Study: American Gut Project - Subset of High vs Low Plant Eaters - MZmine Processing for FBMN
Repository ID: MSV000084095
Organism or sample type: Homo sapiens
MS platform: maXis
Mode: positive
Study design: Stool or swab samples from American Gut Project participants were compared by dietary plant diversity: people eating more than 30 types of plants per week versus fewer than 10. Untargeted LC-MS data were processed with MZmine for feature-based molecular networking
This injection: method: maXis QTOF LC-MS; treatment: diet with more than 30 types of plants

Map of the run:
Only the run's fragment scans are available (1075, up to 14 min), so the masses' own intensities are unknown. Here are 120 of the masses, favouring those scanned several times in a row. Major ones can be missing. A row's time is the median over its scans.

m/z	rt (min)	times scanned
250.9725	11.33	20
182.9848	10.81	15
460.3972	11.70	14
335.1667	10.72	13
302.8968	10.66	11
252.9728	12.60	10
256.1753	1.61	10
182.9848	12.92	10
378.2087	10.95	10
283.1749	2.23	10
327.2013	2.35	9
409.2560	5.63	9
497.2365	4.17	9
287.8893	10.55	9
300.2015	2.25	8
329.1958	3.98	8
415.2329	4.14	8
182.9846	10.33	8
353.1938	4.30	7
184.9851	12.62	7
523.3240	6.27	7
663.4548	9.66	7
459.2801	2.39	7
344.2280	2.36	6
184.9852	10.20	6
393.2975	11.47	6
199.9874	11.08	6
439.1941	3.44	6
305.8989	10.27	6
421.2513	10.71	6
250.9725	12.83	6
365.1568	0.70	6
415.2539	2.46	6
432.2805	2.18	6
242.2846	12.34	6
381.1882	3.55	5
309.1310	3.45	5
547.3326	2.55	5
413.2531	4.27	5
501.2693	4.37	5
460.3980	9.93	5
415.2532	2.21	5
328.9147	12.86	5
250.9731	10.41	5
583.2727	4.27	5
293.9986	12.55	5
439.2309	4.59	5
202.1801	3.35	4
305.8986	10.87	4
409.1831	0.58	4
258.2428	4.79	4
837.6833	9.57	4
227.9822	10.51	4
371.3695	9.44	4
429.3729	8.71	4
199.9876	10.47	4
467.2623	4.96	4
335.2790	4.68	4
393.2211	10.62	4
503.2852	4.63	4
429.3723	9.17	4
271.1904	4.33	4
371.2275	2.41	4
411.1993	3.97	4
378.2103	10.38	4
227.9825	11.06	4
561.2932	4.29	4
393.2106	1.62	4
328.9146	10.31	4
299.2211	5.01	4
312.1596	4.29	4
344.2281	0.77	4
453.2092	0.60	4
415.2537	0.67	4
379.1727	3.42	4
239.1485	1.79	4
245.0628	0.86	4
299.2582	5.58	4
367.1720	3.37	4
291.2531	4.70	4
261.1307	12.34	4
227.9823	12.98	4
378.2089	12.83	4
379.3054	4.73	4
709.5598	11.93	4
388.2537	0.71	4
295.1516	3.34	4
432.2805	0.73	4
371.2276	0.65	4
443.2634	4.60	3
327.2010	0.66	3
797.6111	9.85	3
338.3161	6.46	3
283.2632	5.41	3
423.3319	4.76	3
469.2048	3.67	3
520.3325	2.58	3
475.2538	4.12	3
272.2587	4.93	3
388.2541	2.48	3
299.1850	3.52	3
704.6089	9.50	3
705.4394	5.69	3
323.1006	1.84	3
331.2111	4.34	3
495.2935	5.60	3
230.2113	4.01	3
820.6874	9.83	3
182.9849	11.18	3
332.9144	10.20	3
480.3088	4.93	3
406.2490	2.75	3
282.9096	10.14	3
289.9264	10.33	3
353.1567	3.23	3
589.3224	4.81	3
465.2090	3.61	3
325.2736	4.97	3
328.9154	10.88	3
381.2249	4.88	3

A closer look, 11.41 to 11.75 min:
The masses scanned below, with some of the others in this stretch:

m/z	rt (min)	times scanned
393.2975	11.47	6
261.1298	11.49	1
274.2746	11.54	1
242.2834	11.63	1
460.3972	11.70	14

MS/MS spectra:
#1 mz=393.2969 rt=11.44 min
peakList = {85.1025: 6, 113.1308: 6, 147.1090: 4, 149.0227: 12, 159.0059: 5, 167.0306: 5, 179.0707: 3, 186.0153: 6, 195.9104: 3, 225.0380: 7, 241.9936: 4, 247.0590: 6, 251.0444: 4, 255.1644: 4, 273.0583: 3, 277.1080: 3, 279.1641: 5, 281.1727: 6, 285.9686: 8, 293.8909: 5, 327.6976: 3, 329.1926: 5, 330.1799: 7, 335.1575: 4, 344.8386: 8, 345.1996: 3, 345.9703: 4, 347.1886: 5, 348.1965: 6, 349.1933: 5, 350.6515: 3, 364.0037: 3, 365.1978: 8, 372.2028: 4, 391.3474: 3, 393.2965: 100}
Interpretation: Tentative composition C24H41O4+. A better scan would help confirm this.

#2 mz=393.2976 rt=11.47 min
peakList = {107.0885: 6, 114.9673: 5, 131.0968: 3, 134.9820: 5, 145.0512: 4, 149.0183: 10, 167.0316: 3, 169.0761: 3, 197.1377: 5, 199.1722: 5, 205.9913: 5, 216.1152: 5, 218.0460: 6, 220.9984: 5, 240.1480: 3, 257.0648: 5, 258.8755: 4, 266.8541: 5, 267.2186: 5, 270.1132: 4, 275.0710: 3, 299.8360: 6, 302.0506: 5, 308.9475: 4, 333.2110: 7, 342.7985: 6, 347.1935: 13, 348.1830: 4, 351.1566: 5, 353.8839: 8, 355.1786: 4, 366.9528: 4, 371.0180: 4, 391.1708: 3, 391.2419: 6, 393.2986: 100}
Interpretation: Tentative composition C24H41O4+. A better scan would help confirm this.

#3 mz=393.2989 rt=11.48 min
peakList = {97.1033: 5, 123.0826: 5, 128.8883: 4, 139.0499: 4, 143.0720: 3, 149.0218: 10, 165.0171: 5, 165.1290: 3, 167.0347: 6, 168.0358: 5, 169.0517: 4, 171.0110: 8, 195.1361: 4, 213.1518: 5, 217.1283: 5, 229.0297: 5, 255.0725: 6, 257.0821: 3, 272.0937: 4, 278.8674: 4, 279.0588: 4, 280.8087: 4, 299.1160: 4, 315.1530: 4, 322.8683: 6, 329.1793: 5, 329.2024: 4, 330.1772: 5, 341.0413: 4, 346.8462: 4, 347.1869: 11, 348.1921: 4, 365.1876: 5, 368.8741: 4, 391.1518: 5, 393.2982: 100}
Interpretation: Tentative composition C24H41O4+. A better scan would help confirm this.

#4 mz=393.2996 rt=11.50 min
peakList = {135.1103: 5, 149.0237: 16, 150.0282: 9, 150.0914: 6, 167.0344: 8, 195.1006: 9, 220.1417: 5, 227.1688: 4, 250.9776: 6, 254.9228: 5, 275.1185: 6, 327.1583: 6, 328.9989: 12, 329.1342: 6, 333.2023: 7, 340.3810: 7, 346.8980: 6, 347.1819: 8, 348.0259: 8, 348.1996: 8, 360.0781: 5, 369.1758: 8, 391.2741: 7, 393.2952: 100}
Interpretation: Tentative composition C24H41O4+. A better scan would help confirm this.

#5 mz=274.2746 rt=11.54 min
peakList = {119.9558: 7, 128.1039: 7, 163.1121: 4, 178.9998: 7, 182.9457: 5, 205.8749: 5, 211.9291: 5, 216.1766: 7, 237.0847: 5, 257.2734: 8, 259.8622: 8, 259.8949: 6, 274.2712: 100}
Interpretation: Tentative composition C16H36NO2+. A better scan would help confirm this.

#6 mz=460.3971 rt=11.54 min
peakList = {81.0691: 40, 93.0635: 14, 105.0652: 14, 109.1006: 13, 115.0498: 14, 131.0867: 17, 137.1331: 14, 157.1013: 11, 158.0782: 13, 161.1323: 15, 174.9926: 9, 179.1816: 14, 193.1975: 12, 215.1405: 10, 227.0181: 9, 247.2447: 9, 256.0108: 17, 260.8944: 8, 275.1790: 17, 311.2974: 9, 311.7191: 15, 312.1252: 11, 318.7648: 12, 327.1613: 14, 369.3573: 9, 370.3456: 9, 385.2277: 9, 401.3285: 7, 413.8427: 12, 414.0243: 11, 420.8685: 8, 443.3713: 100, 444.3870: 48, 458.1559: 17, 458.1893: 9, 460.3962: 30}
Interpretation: Tentative composition C30H54NS+. A better scan would help confirm this. Much of the strong signal is not assigned to this ion.

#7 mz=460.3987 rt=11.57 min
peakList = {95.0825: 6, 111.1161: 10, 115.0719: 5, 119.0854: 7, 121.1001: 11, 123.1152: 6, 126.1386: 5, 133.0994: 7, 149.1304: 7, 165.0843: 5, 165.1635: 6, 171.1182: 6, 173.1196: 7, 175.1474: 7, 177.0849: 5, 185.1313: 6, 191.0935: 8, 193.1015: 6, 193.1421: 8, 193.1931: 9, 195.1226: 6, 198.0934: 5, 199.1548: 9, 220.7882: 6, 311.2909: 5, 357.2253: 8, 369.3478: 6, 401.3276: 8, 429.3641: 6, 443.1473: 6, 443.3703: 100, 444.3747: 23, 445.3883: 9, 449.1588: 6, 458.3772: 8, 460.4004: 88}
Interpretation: Neutral losses: NH3 to 443.3703. Candidate ion formulas, none certain: C26H54NO5+ 0.77. The first would be C26H50O5 as [M+NH4]+. If C26H54NO5+: assigned ions: 443.3703 C26H51O5+, 311.2909 C20H39O2+, 195.1226 C8H19O5+, 193.1931 C14H25+, 193.1421 C9H21O4+, 185.1313 C14H17+, 175.1474 C13H19+, 165.1635 C12H21+, 123.1152 C9H15+, 121.1001 C9H13+, 119.0854 C9H11+, 111.1161 C8H15+. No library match.

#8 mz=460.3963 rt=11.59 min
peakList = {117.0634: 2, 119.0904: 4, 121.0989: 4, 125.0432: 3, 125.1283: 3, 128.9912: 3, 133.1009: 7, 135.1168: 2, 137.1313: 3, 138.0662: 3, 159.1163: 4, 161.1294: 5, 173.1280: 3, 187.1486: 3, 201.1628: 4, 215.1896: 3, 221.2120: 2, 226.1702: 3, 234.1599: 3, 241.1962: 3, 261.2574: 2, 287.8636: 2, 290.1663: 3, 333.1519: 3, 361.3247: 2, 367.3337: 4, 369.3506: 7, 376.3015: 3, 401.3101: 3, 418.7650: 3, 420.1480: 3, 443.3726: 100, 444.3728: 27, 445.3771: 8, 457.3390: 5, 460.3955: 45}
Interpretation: Tentative composition C30H54NS+. A better scan would help confirm this.

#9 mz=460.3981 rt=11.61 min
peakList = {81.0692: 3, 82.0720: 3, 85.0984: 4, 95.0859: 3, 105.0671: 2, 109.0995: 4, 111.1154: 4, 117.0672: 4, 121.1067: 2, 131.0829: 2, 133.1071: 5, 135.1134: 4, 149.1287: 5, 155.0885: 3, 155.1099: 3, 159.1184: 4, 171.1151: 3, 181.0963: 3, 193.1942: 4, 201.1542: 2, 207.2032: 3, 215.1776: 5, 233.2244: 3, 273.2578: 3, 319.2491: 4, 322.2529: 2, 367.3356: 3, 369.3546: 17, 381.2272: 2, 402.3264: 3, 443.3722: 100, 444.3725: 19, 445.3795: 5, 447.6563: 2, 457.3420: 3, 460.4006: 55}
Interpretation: Candidate ion formulas, none certain: C26H54NO5+ 0.64. The first would be C26H50O5 as [M+NH4]+. If C26H54NO5+: assigned product ions: 443.3722 C26H51O5+, 215.1776 C16H23+, 193.1942 C14H25+. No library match.

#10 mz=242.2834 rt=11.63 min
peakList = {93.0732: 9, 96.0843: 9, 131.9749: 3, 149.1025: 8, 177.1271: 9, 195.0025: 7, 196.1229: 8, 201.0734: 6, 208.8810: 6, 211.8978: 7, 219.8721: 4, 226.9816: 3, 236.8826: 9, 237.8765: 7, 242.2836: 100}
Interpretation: Tentative composition C16H36N+. A better scan would help confirm this.

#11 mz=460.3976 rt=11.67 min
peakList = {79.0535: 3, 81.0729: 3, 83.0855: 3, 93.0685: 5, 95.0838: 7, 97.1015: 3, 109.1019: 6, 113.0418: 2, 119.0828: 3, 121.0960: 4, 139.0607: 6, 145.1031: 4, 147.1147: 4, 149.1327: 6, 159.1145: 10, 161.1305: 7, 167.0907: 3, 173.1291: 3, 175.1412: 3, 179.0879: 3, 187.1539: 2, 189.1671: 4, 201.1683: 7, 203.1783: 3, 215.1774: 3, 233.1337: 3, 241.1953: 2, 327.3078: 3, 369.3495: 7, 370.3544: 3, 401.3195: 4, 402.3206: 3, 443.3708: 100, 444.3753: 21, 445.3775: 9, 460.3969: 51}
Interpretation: Candidate ion formulas, none certain: C26H54NO5+ 0.27; C30H54NS+ 0.08. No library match.

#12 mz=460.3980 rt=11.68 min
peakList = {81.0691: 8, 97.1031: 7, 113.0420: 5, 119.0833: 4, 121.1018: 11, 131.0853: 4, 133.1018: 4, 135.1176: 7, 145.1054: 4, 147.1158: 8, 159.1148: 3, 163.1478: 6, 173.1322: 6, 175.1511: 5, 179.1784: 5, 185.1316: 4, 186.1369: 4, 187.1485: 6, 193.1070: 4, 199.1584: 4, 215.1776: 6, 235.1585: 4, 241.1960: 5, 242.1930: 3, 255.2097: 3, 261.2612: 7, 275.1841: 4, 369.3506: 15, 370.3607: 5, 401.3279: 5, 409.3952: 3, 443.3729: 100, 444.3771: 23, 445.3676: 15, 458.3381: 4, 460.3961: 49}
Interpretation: Tentative composition C30H54NS+. A better scan would help confirm this.

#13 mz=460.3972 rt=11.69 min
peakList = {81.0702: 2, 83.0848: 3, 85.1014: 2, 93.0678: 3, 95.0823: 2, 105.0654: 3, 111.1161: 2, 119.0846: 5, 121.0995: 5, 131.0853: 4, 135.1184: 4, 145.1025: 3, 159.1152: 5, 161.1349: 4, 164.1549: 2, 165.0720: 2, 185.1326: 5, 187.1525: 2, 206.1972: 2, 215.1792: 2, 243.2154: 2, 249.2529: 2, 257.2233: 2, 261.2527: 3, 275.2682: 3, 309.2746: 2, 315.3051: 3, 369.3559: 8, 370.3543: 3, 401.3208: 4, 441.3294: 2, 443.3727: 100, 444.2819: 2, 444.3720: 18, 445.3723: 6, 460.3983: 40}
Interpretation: Candidate ion formulas, none certain: C26H54NO5+ 0.70. The first would be C26H50O5 as [M+NH4]+. If C26H54NO5+: peaks explained: 443.3727 C26H51O5+, 185.1326 C14H17+, 159.1152 C12H15+, 119.0846 C9H11+. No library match.

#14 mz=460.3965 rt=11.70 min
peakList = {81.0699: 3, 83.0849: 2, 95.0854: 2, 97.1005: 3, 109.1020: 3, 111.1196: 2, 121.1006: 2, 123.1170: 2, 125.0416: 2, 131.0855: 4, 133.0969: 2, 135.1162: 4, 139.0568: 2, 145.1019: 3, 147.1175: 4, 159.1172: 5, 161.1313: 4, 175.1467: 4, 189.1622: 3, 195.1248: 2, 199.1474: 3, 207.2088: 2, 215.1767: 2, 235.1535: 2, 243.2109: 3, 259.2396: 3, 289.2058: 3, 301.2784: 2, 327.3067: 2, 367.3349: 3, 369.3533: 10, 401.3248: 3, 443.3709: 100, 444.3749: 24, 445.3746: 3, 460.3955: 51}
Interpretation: Tentative composition C30H54NS+.

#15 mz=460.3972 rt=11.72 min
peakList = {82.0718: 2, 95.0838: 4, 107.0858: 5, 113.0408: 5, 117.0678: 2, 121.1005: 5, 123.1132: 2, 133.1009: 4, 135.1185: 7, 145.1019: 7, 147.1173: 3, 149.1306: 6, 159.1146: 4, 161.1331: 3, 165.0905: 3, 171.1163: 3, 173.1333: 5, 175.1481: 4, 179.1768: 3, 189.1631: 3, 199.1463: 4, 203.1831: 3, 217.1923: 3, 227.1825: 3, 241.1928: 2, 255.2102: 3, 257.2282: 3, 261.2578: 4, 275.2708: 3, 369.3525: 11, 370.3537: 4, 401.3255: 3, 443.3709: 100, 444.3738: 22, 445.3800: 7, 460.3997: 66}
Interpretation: Small ions: 121.1005 C9H13+. Candidate ion formulas, none certain: C26H54NO5+ 0.36. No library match.

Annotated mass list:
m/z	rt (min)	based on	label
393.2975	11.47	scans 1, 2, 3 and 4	tentatively C24H41O4+
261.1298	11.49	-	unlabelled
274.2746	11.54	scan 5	tentatively C16H36NO2+
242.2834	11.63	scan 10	tentatively C16H36N+
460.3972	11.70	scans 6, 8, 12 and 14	tentatively C30H54NS+ (the spectrum may be mixed)